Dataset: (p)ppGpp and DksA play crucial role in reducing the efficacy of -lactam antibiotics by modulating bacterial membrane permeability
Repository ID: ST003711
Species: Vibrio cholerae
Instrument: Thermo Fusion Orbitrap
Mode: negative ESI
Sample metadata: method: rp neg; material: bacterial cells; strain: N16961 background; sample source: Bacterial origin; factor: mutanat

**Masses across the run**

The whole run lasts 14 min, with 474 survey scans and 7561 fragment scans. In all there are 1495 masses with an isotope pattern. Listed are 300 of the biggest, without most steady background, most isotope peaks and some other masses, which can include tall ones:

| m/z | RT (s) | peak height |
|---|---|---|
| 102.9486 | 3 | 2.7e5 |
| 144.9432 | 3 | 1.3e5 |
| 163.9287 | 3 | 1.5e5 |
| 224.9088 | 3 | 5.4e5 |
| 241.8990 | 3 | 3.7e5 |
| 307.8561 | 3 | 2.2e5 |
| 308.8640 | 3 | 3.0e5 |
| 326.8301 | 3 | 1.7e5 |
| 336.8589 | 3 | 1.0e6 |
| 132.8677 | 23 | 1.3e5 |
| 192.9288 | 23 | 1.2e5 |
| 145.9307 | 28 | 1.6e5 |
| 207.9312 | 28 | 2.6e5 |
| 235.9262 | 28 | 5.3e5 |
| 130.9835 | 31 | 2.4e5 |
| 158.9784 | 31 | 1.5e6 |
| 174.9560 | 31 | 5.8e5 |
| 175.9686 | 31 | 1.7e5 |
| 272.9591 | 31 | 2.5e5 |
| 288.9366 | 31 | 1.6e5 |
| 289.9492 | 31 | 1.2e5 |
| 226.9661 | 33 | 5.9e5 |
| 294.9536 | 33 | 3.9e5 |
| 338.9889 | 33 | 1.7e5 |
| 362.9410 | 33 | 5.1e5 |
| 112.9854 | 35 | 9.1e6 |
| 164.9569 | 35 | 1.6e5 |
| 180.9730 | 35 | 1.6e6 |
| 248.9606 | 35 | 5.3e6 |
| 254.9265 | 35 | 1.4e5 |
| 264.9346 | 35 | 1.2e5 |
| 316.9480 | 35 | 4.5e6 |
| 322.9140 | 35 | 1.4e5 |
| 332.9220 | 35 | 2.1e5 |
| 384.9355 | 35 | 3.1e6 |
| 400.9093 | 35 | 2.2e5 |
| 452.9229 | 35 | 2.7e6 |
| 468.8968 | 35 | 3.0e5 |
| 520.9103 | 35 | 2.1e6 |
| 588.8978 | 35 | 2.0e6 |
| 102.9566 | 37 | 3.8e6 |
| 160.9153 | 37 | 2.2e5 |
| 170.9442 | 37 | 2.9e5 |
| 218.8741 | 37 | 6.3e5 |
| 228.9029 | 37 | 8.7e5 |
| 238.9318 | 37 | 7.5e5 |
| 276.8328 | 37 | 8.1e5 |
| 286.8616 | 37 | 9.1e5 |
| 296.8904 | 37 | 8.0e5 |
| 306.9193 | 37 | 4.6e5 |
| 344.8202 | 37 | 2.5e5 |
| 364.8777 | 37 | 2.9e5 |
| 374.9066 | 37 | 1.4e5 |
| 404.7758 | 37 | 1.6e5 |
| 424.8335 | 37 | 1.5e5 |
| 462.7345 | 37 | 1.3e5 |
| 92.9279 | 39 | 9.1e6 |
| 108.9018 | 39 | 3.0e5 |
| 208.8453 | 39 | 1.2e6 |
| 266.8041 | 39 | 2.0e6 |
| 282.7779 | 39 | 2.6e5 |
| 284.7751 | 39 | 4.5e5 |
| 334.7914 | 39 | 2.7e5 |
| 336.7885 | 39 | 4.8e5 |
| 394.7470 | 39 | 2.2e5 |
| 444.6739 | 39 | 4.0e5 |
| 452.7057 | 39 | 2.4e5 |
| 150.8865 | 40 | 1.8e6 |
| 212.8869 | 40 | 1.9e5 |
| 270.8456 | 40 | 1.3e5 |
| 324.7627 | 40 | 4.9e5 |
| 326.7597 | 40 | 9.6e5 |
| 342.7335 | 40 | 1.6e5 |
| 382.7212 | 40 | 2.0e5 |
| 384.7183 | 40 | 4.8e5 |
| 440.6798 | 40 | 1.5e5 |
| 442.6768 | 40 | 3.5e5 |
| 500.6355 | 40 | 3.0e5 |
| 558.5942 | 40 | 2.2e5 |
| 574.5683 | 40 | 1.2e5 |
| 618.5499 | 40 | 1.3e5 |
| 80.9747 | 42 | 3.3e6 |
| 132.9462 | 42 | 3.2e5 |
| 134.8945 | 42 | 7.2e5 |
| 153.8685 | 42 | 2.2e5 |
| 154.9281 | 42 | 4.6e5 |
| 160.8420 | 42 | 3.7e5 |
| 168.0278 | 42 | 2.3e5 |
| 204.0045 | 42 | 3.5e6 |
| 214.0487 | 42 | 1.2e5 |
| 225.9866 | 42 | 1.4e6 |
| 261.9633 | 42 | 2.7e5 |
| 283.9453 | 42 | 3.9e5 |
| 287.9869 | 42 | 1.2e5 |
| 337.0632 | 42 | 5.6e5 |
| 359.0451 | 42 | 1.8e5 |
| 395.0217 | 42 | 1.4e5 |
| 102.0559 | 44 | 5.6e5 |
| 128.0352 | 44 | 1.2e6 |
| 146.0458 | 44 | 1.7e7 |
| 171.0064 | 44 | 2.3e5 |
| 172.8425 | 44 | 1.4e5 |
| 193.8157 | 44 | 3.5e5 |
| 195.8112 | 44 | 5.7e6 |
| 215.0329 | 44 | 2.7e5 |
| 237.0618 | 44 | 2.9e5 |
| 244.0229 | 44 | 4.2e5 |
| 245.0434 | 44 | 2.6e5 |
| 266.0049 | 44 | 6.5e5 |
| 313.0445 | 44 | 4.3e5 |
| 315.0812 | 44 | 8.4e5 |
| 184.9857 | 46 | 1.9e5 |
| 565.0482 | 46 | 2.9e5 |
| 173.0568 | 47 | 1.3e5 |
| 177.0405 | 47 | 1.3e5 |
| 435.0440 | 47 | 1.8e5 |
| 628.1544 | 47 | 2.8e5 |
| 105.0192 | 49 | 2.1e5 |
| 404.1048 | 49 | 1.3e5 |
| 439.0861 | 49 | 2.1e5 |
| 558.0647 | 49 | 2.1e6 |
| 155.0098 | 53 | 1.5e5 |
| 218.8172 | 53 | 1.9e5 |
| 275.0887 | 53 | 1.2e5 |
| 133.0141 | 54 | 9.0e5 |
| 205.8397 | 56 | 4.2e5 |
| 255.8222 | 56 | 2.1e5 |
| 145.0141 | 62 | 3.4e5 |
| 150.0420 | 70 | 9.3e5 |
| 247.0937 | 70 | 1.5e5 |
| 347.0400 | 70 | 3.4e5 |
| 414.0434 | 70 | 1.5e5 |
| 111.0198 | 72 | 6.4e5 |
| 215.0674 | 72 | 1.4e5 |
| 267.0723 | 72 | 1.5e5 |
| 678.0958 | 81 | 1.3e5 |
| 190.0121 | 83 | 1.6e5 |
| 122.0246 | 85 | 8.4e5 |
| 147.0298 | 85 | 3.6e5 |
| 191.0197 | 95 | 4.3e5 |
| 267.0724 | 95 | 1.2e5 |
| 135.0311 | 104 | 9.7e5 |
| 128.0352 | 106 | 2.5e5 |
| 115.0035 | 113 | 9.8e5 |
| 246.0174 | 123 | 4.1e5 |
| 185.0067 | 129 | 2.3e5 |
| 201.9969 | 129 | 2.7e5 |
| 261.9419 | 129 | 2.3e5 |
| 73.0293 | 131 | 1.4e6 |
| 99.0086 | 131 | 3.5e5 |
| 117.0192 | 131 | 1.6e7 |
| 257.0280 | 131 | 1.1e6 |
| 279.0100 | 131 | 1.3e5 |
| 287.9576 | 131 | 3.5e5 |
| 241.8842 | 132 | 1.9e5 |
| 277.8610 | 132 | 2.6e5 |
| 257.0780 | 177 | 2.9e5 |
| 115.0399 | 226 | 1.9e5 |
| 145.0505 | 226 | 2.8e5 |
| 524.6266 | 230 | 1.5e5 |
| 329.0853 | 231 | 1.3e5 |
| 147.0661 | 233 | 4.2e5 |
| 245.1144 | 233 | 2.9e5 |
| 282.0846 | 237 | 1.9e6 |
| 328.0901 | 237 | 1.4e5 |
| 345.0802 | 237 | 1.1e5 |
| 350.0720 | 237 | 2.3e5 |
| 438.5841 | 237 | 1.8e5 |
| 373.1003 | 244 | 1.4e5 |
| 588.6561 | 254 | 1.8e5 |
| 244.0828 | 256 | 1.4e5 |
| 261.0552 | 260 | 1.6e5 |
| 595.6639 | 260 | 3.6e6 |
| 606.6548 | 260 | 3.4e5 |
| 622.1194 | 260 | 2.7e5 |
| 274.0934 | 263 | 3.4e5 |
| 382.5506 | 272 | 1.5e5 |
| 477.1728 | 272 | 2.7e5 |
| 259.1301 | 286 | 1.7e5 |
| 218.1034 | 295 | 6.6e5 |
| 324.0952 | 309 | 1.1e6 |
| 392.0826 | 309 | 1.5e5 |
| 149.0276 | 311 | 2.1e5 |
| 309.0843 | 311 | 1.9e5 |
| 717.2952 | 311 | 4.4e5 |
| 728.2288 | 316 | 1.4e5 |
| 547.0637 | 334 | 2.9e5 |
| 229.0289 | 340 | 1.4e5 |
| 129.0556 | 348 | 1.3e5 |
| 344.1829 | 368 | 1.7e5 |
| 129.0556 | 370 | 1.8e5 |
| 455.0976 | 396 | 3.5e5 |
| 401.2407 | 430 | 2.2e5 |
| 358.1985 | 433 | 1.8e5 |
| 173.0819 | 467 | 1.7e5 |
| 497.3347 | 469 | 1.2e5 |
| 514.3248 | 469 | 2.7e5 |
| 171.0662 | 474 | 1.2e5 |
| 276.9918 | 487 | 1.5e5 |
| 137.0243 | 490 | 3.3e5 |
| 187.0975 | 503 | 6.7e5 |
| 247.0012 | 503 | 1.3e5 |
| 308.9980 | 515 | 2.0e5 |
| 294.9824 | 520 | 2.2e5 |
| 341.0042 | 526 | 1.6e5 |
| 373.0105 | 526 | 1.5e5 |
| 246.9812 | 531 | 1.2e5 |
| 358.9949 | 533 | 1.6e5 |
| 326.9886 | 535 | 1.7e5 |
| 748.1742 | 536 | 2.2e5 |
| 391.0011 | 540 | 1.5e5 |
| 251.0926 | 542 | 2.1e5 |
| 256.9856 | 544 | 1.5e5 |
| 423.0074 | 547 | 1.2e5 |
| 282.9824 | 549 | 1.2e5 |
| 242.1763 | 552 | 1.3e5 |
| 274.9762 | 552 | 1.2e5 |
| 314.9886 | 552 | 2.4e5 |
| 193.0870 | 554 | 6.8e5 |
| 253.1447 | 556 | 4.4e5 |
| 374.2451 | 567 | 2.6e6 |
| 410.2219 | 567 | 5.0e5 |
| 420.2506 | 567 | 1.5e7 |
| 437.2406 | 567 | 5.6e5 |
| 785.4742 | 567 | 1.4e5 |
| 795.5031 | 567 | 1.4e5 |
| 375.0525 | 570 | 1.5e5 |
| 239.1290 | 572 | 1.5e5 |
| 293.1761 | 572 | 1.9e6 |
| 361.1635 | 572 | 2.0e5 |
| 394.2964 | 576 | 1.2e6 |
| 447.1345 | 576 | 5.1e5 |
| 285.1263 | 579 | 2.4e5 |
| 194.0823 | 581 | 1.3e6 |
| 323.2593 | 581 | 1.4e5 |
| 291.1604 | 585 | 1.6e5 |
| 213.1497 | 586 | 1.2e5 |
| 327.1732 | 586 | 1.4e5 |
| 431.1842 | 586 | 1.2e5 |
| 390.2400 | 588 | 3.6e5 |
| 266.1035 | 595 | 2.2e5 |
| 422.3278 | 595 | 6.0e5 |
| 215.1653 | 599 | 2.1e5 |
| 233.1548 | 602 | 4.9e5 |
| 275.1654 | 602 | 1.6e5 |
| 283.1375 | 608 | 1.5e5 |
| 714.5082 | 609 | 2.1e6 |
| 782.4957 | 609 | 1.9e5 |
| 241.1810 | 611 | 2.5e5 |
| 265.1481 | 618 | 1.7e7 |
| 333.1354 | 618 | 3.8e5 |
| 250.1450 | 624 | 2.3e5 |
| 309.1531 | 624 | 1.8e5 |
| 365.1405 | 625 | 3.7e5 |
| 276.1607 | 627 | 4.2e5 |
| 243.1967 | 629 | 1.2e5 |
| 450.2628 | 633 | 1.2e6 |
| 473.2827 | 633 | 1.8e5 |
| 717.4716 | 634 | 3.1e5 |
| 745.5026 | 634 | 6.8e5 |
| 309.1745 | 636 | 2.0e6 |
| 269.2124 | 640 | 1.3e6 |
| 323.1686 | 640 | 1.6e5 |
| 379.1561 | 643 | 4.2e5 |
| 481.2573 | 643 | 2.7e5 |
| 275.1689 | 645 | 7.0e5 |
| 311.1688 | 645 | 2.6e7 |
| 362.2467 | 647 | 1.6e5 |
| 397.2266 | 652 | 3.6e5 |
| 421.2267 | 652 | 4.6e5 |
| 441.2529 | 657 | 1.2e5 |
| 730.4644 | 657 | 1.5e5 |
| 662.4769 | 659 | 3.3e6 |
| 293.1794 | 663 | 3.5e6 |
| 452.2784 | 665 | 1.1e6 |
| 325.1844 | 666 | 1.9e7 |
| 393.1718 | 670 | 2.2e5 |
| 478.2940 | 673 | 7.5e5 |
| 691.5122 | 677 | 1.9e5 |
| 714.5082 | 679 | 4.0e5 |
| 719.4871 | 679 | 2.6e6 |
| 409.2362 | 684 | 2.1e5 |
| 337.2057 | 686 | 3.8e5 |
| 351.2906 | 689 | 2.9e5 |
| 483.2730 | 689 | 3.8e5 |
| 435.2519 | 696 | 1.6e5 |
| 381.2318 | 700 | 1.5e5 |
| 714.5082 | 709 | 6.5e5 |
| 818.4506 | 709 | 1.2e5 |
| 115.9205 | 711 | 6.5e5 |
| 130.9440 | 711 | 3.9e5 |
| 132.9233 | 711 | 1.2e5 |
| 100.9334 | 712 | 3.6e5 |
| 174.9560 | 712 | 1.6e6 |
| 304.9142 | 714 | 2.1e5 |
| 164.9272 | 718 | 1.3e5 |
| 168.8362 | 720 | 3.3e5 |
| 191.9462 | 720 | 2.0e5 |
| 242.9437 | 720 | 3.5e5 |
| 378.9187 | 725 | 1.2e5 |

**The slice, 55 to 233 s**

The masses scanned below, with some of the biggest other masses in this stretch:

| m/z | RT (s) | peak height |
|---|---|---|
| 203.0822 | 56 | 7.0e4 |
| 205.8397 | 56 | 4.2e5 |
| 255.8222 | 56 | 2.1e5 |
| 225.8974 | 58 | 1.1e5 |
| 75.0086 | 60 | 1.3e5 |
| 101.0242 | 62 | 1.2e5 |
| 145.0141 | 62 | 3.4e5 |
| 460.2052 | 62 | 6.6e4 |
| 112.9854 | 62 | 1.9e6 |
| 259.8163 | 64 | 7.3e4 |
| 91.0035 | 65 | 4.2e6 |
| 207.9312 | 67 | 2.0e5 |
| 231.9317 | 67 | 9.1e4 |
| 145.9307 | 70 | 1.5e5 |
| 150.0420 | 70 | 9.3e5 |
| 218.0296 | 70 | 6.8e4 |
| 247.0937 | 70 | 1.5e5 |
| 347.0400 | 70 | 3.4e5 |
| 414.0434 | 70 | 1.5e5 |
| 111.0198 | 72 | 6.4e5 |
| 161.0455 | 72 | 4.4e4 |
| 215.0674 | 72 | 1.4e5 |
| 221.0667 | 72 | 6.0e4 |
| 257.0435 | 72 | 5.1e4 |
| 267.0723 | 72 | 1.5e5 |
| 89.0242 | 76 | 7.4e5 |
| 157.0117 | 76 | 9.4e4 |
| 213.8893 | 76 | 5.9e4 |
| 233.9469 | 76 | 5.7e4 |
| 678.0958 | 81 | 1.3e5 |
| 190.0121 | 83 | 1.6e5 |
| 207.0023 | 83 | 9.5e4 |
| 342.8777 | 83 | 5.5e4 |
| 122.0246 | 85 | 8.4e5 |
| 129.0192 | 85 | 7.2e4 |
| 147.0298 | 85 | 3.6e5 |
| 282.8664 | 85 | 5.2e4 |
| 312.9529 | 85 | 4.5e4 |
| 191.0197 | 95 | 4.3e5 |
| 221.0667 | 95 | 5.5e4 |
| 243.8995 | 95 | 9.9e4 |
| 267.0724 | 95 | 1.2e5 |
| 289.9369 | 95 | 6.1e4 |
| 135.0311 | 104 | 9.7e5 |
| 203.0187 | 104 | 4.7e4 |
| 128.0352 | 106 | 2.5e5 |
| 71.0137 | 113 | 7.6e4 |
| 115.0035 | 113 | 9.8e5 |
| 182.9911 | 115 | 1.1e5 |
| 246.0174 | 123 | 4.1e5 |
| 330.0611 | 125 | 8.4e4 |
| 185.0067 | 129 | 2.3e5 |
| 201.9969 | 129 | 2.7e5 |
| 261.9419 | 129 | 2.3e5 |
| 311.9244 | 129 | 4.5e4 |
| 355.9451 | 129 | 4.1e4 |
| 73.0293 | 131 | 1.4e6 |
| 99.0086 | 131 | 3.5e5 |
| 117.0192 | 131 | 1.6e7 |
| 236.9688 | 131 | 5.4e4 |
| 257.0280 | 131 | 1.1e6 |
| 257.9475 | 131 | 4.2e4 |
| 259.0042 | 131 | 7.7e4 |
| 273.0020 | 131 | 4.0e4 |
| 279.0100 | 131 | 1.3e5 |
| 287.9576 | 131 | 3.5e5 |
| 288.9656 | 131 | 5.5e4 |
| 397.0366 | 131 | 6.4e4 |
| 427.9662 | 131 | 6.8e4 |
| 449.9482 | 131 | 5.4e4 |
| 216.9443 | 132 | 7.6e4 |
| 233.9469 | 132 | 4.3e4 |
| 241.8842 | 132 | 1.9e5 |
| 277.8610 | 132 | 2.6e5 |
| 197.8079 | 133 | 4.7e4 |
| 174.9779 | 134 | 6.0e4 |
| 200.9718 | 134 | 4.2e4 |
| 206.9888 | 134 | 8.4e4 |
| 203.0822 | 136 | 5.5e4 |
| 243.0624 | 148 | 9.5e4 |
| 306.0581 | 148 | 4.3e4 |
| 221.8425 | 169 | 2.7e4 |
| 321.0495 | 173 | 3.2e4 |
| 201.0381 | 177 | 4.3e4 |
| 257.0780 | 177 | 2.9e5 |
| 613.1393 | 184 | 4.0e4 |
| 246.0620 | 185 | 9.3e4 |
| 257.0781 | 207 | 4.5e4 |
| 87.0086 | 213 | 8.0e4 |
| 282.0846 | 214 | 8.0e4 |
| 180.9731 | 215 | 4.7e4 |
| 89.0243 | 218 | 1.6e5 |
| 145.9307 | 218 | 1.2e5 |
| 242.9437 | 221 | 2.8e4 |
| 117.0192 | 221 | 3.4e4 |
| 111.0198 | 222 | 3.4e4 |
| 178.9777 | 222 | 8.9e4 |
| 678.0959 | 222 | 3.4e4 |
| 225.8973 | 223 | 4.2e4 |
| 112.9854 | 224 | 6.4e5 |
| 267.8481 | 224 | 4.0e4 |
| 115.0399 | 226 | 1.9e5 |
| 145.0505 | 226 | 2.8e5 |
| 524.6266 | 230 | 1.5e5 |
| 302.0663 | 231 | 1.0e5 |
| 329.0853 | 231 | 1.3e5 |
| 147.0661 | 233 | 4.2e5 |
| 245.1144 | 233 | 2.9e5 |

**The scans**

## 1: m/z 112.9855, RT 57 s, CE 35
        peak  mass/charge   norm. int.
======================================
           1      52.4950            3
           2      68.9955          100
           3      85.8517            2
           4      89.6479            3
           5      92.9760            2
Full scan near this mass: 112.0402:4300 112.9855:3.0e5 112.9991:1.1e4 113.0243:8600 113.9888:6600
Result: Likely Trifluoroacetic acid, O=C(O)C(F)(F)F (C2HF3O2, [M-H]-). Confidence 0.77. Class: Carboxylic acids and derivatives. This scan alone may not settle the call.
Peaks:
- m/z 68.9955 CF3-
Ranked candidates for C2HF3O2 [M-H]-:
- Trifluoroacetic acid, O=C(O)C(F)(F)F (77%)
- something else (23%)

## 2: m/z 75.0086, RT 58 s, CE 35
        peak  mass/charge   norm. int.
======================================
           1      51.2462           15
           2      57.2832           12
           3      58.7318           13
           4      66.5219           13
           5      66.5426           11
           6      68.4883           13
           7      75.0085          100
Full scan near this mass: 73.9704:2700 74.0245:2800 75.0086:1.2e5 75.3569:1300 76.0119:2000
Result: Composition C2H3O3-; not identified further. This scan alone may not settle the call.

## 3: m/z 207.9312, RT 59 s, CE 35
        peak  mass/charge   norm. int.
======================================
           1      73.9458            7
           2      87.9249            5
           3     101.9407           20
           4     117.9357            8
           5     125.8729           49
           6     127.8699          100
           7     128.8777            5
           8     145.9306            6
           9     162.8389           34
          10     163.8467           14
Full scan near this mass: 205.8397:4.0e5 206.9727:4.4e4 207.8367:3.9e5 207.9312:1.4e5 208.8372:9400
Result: Reads as inorganic or metal-containing ion. Confidence 0.80. The spectrum may be mixed.

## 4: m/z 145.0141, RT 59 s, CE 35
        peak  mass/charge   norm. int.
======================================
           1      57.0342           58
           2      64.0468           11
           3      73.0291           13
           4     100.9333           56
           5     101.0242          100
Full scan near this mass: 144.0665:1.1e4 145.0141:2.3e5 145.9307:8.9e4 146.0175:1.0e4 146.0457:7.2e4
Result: [M-H]- of C5H6O5; best candidate, uncertain: Alpha-ketoglutaric acid, O=C(O)CCC(=O)C(=O)O. Confidence 0.51.
Peaks:
- m/z 101.0242 C4H5O3-
- m/z 73.0291 C3H5O2-
- m/z 57.0342 C3H5O-
Ranked candidates for C5H6O5 [M-H]-:
- Alpha-ketoglutaric acid, O=C(O)CCC(=O)C(=O)O (51%)
- 2-formyl-2-methylpropanedioic acid, CC(C=O)(C(=O)O)C(=O)O (3%)
- something else (46%)

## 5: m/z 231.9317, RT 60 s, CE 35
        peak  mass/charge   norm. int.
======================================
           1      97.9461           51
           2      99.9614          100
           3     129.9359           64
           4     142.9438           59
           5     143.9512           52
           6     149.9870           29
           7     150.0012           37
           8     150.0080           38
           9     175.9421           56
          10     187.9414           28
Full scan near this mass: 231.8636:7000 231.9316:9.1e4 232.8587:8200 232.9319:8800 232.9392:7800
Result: Reads as inorganic or metal-containing ion. This scan alone may not settle the call. Confidence 0.78.

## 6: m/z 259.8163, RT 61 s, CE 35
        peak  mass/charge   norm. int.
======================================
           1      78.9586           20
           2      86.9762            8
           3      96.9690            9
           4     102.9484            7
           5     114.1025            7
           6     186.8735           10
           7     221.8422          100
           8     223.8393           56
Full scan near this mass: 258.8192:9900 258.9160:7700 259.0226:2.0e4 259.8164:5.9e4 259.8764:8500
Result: Reads as inorganic or metal-containing ion. Confidence 0.80.

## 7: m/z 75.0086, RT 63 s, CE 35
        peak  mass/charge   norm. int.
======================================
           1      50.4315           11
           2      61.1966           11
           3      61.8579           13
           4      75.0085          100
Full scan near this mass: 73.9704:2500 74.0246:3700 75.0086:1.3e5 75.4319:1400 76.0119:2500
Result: Composition C2H3O3-; not identified further. This scan alone may not settle the call.

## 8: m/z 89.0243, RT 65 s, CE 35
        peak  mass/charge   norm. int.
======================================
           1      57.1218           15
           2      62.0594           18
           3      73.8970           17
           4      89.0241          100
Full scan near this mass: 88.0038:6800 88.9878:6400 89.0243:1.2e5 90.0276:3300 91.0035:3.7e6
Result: Tentative composition C3H5O3-. This scan alone may not settle the call.

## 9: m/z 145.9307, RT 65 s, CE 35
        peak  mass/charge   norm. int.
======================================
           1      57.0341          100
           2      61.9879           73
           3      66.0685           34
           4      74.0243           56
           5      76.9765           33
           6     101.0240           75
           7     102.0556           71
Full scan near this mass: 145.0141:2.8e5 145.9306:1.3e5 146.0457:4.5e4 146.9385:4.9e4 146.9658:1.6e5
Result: Reads as inorganic or metal-containing ion. This scan alone may not settle the call. Confidence 0.78.

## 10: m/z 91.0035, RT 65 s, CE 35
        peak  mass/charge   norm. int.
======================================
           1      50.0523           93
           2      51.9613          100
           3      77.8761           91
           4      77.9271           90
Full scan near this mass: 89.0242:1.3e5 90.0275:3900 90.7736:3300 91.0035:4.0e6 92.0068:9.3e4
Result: Reads as inorganic or metal-containing ion. Confidence 0.65.

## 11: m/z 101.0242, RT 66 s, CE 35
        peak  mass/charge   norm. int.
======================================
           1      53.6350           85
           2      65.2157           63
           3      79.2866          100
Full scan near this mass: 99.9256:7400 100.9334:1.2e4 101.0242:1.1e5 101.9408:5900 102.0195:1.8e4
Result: Comes out with scan 4, which has this ion among its fragments, so it may be a piece formed before the scan. From this scan alone: Tentative composition C4H5O3-. Possibly formed in the source. Some main peaks are unassigned, so the spectrum may be mixed.

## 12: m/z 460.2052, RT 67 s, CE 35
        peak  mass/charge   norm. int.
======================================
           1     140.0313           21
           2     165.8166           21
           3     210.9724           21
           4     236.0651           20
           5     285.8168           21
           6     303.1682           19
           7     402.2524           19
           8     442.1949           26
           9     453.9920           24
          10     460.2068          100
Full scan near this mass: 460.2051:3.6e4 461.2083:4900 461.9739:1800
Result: C18H30N5O9-; most likely C18H31N5O9 as [M-H]-. No structure assigned. Confidence 0.93. Class: Carboxylic acids and derivatives. This scan alone may not settle the call.
Peaks:
- m/z 460.2068 C18H30N5O9- (precursor)
- m/z 442.1949 C18H28N5O8-
Ranked candidates for C18H31N5O9 [M-H]-:
- Ala-gamma-Glu-meso-Dap-Ala, CC(N)C(=O)NC(CCC(=O)NC(CCCC(N)C(=O)O)C(=O)NC(C)C(=O)O)C(=O)O (30%)
- something else (70%)

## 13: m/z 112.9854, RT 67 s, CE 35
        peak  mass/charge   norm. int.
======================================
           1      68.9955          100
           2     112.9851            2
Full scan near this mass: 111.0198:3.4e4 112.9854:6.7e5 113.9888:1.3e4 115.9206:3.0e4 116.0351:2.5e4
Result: Likely Trifluoroacetic acid, O=C(O)C(F)(F)F (C2HF3O2, [M-H]-). Confidence 0.77. Class: Carboxylic acids and derivatives. This scan alone may not settle the call.
Peaks:
- m/z 112.9851 C2F3O2- (precursor)
- m/z 68.9955 CF3-
Ranked candidates for C2HF3O2 [M-H]-:
- Trifluoroacetic acid, O=C(O)C(F)(F)F (77%)
- something else (23%)

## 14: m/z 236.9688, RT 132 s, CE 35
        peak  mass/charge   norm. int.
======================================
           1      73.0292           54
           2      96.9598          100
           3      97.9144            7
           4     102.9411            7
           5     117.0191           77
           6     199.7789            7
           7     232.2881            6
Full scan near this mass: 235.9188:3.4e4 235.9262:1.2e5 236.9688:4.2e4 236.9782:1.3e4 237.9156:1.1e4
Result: No annotation.

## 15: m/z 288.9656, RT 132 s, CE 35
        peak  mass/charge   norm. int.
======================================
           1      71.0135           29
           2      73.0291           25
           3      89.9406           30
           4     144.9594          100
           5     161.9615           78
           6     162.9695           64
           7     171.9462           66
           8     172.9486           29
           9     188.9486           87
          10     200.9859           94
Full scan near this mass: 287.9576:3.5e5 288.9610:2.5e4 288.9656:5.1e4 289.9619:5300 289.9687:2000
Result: Reads as inorganic or metal-containing ion. Confidence 0.80.

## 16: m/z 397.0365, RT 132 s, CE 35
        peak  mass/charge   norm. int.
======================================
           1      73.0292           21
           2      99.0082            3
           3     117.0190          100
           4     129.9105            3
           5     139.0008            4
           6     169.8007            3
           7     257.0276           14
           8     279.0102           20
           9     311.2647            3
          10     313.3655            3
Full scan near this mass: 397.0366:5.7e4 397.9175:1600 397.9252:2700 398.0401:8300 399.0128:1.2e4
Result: Unknown.

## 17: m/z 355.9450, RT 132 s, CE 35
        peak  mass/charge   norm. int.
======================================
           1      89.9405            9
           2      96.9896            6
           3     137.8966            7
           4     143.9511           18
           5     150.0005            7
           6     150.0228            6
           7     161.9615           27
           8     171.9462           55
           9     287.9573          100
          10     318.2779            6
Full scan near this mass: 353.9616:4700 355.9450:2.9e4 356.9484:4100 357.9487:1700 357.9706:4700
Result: Reads as inorganic or metal-containing ion. Confidence 0.80.

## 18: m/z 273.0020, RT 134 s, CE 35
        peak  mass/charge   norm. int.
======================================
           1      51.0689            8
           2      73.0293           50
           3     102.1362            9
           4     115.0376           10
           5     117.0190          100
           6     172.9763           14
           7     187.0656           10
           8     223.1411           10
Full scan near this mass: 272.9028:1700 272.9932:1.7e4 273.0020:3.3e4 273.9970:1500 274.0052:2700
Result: Candidate ion formulas, none certain: C6H10O10P-, score 0.77. Top candidate: [M-H]- of C6H11O10P. Under C6H10O10P-: fragments: 117.0190 C4H5O4-, 73.0293 C3H5O2-.

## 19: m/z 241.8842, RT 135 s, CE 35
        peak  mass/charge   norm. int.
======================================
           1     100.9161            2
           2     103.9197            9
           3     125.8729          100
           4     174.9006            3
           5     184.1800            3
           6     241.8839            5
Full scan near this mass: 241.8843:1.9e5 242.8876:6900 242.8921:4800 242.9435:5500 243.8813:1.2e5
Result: Reads as inorganic or metal-containing ion. Confidence 0.65.

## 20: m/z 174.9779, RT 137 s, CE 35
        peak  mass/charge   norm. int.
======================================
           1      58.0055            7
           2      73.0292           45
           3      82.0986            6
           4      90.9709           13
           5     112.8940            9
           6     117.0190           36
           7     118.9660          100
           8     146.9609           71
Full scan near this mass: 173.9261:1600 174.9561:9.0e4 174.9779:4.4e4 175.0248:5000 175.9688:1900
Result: Unknown. The spectrum may be mixed.

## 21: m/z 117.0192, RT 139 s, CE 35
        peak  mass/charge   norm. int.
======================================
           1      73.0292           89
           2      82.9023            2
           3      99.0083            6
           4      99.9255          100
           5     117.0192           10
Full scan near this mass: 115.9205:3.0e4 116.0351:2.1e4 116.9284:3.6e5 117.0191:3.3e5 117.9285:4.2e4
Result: Likely Succinic acid, O=C(O)CCC(=O)O (C4H6O4, [M-H]-). The spectrum may be mixed.

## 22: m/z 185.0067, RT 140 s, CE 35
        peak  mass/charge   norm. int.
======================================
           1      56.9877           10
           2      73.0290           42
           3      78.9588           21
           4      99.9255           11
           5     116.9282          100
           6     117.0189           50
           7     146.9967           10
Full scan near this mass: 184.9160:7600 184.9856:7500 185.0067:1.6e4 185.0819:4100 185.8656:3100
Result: Comes out with scan 21, and together they fit one molecule, C4H6O4, as [M-H]- there and [M-H+HCOONa]- here. The ion is then C5H6NaO6-.

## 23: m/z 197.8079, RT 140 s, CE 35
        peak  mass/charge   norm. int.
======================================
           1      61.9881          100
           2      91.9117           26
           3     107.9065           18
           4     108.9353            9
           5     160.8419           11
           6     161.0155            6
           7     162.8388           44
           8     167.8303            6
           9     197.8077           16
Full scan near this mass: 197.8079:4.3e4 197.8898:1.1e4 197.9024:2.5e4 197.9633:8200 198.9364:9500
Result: Reads as inorganic or metal-containing ion. This scan alone may not settle the call. Confidence 0.78. The spectrum may be mixed.

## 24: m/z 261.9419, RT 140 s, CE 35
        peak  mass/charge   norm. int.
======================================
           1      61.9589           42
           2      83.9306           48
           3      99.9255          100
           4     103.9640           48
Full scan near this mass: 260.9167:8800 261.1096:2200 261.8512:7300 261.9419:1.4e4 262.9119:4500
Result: Reads as inorganic or metal-containing ion. Confidence 0.65.

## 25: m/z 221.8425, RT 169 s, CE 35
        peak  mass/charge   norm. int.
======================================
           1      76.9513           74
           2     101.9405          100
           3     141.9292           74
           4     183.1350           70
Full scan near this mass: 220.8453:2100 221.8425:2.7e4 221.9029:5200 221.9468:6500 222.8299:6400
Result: Reads as inorganic or metal-containing ion. Confidence 0.65.

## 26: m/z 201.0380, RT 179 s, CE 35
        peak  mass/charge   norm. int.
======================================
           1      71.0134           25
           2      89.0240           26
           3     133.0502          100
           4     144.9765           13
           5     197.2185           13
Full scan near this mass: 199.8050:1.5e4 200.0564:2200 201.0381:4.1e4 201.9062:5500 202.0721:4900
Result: C6H10NaO6-; most likely C5H10O4 as [M-H+HCOONa]-. No structure assigned. This ion alone may not settle the call. Confidence 0.81.
Peaks:
- m/z 133.0502 C5H9O4-
- m/z 89.0240 C3H5O3-
- m/z 71.0134 C3H3O2-

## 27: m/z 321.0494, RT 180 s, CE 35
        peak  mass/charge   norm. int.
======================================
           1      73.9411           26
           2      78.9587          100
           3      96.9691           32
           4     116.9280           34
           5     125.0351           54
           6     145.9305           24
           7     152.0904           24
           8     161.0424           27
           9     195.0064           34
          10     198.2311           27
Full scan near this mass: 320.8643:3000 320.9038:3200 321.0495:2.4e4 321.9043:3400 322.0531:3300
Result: C10H14N2O8P-; most likely C10H15N2O8P as [M-H]-. No structure assigned. This scan alone may not settle the call. Confidence 0.89.
Peaks:
- m/z 195.0064 C5H8O6P-
- m/z 125.0351 C5H5N2O2-
- m/z 96.9691 H2O4P-
- m/z 78.9587 O3P-
Ranked candidates for C10H15N2O8P [M-H]-:
- Cc1cn(C2CC(OP(=O)(O)O)C(CO)O2)c(=O)[nH]c1=O (28%)
- Thymidine 5'-monophosphate, Cc1cn(C2CC(O)C(COP(=O)(O)O)O2)c(=O)nc1O (24%)
- something else (48%)

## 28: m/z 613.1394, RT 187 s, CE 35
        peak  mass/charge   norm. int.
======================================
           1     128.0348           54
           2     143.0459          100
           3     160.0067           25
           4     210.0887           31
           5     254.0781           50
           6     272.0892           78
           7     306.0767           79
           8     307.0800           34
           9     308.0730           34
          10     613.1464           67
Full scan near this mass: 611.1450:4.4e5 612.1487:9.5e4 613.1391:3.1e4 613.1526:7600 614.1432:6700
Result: Candidate ion formulas, none certain: C20H30N4O16P-, score 0.50.

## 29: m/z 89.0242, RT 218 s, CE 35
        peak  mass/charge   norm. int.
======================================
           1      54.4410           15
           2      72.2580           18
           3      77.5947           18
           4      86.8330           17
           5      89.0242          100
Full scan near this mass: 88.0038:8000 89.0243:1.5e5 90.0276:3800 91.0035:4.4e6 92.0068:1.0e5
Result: Tentative composition C3H5O3-. Possibly formed in the source.

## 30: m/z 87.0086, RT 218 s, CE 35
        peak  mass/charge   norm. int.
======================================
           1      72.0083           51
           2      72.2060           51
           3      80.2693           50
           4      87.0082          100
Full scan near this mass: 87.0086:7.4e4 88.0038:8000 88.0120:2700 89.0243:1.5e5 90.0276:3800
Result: Composition C3H3O3-; not identified further. Possibly formed in the source. Some main peaks are unassigned, so the spectrum may be mixed.

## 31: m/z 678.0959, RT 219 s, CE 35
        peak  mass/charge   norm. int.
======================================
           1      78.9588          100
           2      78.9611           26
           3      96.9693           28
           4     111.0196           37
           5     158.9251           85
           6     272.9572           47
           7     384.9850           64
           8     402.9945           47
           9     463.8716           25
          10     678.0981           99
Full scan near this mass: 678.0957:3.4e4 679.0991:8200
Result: Tentatively UDP-N-acetylmuramic acid, CC(=O)NC1C(OP(=O)(O)OP(=O)(O)OCC2OC(n3ccc(=O)[nH]c3=O)C(O)C2O)OC(CO)C(O)C1OC(C)C(=O)O or a related isomer (C20H31N3O19P2, [M-H]-). Confidence 0.52. Class: Pyrimidine nucleotides.
Peaks:
- m/z 678.0981 C20H30N3O19P2- (precursor)
- m/z 111.0196 C4H3N2O2-
- m/z 96.9693 H2O4P-
- m/z 78.9588 O3P-
Ranked candidates for C20H31N3O19P2 [M-H]-:
- UDP-N-acetylmuramic acid, CC(=O)NC1C(OP(=O)(O)OP(=O)(O)OCC2OC(n3ccc(=O)[nH]c3=O)C(O)C2O)OC(CO)C(O)C1OC(C)C(=O)O (40%)
- CC(=O)NC1C(OP(=O)(O)OP(=O)(O)OCC2OC(n3ccc(=O)[nH]c3=O)C(O)C2O)OC(CO)C(O)C1OC(=O)CCO (7%)
- something else (53%)

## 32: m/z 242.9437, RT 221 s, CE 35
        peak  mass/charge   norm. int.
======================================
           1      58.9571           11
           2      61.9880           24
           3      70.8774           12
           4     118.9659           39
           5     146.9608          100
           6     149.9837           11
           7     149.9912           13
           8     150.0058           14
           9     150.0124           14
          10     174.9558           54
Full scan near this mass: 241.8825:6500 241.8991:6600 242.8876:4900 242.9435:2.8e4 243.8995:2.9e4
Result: Reads as inorganic or metal-containing ion. Confidence 0.80.

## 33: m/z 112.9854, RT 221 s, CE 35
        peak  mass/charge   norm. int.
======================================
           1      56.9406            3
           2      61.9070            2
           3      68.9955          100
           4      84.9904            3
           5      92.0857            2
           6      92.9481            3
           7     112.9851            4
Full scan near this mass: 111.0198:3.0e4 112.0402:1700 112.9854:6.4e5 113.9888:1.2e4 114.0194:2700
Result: Tentatively Trifluoroacetic acid, O=C(O)C(F)(F)F or a related isomer (C2HF3O2, [M-H]-). Confidence 0.51. Class: Carboxylic acids and derivatives.
Peaks:
- m/z 112.9851 C2F3O2- (precursor)
- m/z 68.9955 CF3-
Ranked candidates for C2HF3O2 [M-H]-:
- Trifluoroacetic acid, O=C(O)C(F)(F)F (48%)
- something else (52%)

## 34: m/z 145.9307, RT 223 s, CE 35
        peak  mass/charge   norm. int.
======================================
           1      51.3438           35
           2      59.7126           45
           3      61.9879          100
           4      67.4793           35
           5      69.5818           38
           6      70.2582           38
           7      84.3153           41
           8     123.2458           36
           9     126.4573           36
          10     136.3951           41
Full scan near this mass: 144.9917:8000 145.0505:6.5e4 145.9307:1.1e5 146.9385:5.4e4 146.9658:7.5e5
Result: Reads as inorganic or metal-containing ion. This scan alone may not settle the call. Confidence 0.76.

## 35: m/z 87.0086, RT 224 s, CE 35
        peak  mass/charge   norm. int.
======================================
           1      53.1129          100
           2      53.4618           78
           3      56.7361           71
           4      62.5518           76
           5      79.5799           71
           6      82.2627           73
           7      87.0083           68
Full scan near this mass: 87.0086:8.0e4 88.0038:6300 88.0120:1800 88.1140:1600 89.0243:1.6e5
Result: Tentative composition C3H3O3-. Possibly formed in the source. Some main peaks are unassigned, so the spectrum may be mixed.

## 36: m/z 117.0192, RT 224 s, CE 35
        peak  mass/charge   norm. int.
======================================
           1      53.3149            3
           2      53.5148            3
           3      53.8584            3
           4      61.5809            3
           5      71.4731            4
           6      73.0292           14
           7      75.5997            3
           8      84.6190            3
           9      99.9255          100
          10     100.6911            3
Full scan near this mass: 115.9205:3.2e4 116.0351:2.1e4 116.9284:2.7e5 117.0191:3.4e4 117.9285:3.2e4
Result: Composition C4H5O4-; not identified further. Some main peaks are unassigned, so the spectrum may be mixed. The spectrum may be mixed.

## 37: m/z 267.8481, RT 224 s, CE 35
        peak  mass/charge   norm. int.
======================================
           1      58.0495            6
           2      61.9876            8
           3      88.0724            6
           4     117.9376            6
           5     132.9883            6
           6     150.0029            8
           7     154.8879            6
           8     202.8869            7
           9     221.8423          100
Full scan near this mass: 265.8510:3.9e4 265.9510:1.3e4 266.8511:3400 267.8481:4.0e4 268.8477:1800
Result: Reads as inorganic or metal-containing ion. This scan alone may not settle the call. Confidence 0.78.

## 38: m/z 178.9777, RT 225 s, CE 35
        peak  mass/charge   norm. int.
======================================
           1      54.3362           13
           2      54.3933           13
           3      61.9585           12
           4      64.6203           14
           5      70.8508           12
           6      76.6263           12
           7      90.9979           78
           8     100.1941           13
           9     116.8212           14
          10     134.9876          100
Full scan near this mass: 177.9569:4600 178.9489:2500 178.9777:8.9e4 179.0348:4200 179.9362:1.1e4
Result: Reads as inorganic or metal-containing ion. This scan alone may not settle the call. Confidence 0.78.

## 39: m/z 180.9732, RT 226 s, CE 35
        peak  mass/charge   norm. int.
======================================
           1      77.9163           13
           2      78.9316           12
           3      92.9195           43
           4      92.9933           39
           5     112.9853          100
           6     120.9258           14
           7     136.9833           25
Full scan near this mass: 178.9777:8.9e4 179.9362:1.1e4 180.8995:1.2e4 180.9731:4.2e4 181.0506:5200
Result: Likely Trifluoroacetic acid, O=C(O)C(F)(F)F (C2HF3O2, [M-H+HCOONa]-). This ion alone may not settle the call. Confidence 0.72.
Peaks:
- m/z 136.9833 C2HF3NaO2-
- m/z 112.9853 C2F3O2-

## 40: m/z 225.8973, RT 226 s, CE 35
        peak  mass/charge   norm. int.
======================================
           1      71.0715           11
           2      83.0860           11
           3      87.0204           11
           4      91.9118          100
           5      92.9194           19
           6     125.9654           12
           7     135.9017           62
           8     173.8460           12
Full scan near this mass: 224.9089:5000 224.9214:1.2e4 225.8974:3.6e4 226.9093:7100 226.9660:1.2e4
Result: Reads as inorganic or metal-containing ion. Confidence 0.80.

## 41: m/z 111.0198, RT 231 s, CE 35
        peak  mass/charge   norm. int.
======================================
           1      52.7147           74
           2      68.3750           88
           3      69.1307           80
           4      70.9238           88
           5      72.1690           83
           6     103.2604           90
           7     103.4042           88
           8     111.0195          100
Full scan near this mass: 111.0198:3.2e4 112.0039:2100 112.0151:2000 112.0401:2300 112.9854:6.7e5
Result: Tentative composition C4H3N2O2-. Possibly formed in the source. Some main peaks are unassigned, so the spectrum may be mixed.

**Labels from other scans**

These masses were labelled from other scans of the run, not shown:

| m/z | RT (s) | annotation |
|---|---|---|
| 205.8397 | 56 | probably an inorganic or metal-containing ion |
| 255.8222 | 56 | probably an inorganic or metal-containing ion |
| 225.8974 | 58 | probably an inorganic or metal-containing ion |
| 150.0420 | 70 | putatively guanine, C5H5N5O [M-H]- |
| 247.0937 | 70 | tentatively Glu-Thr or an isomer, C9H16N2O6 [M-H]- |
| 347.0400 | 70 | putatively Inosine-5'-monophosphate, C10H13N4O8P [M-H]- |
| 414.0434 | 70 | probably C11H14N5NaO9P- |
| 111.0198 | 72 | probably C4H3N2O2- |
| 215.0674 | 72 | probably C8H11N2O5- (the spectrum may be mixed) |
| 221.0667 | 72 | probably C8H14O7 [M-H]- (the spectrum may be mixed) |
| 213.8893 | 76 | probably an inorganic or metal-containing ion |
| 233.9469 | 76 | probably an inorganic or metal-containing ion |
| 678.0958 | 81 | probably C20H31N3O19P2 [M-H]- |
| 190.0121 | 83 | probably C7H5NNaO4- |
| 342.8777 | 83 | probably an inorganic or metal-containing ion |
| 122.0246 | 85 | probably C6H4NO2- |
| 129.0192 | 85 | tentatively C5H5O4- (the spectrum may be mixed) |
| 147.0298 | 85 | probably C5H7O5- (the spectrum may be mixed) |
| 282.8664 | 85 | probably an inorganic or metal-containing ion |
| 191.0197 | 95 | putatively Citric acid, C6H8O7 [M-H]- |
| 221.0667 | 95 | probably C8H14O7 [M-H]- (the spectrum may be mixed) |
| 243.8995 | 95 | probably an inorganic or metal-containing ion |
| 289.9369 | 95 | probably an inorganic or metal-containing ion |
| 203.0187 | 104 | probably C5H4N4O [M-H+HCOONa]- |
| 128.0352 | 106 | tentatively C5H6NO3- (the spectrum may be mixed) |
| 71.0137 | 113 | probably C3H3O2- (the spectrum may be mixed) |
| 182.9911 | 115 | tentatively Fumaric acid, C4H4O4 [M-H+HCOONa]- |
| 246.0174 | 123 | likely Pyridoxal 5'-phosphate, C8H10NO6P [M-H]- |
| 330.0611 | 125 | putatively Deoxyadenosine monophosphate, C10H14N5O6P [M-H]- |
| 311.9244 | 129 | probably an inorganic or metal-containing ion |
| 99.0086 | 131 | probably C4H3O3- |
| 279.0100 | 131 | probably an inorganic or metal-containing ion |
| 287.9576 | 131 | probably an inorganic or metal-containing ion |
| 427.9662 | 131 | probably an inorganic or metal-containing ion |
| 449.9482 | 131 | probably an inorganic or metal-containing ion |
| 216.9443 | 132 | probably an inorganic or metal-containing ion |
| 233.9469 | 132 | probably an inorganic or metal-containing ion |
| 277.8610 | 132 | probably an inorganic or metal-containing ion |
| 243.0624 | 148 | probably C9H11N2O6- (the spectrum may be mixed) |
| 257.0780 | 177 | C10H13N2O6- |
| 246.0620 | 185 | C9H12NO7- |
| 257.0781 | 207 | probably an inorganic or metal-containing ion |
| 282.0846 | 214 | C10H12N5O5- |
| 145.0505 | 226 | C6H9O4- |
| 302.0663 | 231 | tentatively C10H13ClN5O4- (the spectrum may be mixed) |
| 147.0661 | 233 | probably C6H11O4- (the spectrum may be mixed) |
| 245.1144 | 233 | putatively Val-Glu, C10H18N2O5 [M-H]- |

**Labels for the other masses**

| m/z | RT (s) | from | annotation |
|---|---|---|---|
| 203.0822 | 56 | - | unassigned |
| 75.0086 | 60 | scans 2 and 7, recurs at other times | probably C2H3O3- (perhaps background, or a peak's tail) |
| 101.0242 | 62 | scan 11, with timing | C4H5O3-, probably an in-source fragment of the molecule that gives 145.0141 (tentatively Alpha-ketoglutaric acid) |
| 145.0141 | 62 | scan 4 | tentatively Alpha-ketoglutaric acid, C5H6O5 [M-H]- |
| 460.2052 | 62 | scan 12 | probably C18H31N5O9 [M-H]- |
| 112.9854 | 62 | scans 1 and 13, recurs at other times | likely Trifluoroacetic acid, C2HF3O2 [M-H]-, usually a lab contaminant (perhaps background, or a peak's tail) |
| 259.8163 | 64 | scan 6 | probably an inorganic or metal-containing ion |
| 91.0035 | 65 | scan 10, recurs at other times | probably an inorganic or metal-containing ion (perhaps background, or a peak's tail) |
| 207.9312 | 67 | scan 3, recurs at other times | probably an inorganic or metal-containing ion (perhaps background, or a peak's tail) |
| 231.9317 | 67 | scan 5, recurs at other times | probably an inorganic or metal-containing ion (perhaps background, or a peak's tail) |
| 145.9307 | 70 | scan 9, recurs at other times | probably an inorganic or metal-containing ion (perhaps background, or a peak's tail) |
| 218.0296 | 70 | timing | probably [M-H+HCOONa]- of the molecule that gives 150.0420 (putatively guanine) |
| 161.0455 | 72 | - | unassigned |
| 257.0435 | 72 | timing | probably [M+Cl]- of the molecule that gives 221.0667 (C8H14O7) |
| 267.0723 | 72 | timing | probably [M+HCOO]- of the molecule that gives 221.0667 (C8H14O7) |
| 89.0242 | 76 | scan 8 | tentatively C3H5O3- |
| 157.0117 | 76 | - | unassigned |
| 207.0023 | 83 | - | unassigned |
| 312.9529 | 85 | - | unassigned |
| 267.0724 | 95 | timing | probably [M+HCOO]- of the molecule that gives 221.0667 (C8H14O7) |
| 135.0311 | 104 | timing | probably [M-H]- of the molecule that gives 203.0187 (C5H4N4O) |
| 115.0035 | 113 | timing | probably [M-H]- of the molecule that gives 182.9911 (tentatively Fumaric acid) |
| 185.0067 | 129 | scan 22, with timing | probably [M-H+HCOONa]- of the molecule that gives 117.0192 (likely Succinic acid) |
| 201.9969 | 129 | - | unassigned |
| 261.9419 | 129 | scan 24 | probably an inorganic or metal-containing ion |
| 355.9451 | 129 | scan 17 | probably an inorganic or metal-containing ion |
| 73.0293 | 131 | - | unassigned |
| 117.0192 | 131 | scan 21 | likely Succinic acid, C4H6O4 [M-H]- (the spectrum may be mixed) |
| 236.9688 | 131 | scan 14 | unassigned |
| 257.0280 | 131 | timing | probably [2M+Na-2H]- of the molecule that gives 117.0192 (likely Succinic acid) |
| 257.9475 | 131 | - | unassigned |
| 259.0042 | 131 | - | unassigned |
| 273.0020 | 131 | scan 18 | unassigned |
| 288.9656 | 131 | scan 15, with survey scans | probably an isotope peak of 287.9576 |
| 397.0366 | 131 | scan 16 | unassigned |
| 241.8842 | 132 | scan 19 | probably an inorganic or metal-containing ion |
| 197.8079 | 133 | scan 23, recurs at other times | probably an inorganic or metal-containing ion (perhaps background, or a peak's tail) |
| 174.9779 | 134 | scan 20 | unassigned |
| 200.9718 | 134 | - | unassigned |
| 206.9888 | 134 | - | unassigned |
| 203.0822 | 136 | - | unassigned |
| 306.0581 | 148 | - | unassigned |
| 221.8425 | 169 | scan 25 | probably an inorganic or metal-containing ion |
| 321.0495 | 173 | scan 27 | probably C10H15N2O8P [M-H]- |
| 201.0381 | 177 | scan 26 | probably C5H10O4 [M-H+HCOONa]- |
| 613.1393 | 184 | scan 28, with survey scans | probably an isotope peak of 611.1450 |
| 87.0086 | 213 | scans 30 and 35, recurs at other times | probably C3H3O3- (the spectrum may be mixed) (perhaps background, or a peak's tail) |
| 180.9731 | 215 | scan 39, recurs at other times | likely Trifluoroacetic acid, C2HF3O2 [M-H+HCOONa]-, usually a lab contaminant (perhaps background, or a peak's tail) |
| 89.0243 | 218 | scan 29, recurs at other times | tentatively C3H5O3- (perhaps background, or a peak's tail) |
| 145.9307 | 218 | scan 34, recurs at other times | probably an inorganic or metal-containing ion (perhaps background, or a peak's tail) |
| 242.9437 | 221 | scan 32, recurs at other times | probably an inorganic or metal-containing ion (perhaps background, or a peak's tail) |
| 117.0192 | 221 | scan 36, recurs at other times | probably C4H5O4- (the spectrum may be mixed) (perhaps background, or a peak's tail) |
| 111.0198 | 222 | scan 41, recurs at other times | tentatively C4H3N2O2- (the spectrum may be mixed) (perhaps background, or a peak's tail) |
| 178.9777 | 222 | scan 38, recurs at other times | probably an inorganic or metal-containing ion (perhaps background, or a peak's tail) |
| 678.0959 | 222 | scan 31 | tentatively UDP-N-acetylmuramic acid or an isomer, C20H31N3O19P2 [M-H]- |
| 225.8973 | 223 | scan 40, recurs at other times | probably an inorganic or metal-containing ion (perhaps background, or a peak's tail) |
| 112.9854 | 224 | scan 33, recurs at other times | tentatively Trifluoroacetic acid or an isomer, C2HF3O2 [M-H]-, usually a lab contaminant (perhaps background, or a peak's tail) |
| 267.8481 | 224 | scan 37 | probably an inorganic or metal-containing ion |
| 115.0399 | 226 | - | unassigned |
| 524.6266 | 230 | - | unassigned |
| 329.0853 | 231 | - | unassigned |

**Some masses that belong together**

- At 62 s, 2 masses probably come from one molecule, tentatively Alpha-ketoglutaric acid (C5H6O5): 145.0141 [M-H]- and 101.0242 fragment.
- At 70 s, 2 masses probably come from one molecule, putatively guanine (C5H5N5O): 150.0420 [M-H]- and 218.0296 [M-H+HCOONa]-.
- At 72 s, 3 masses probably come from one molecule, C8H14O7: 221.0667 [M-H]-, 267.0723 [M+HCOO]- and 257.0435 [M+Cl]-.
- At 95 s, 2 masses probably come from one molecule, C8H14O7: 221.0667 [M-H]- and 267.0724 [M+HCOO]-.
- At 104 s, 2 masses probably come from one molecule, C5H4N4O: 203.0187 [M-H+HCOONa]- and 135.0311 [M-H]-.
- At 115 s, 2 masses probably come from one molecule, tentatively Fumaric acid (C4H4O4): 182.9911 [M-H+HCOONa]- and 115.0035 [M-H]-.
- At 131 s, 3 masses probably come from one molecule, likely Succinic acid (C4H6O4): 117.0192 [M-H]-, 185.0067 [M-H+HCOONa]- and 257.0280 [2M+Na-2H]-.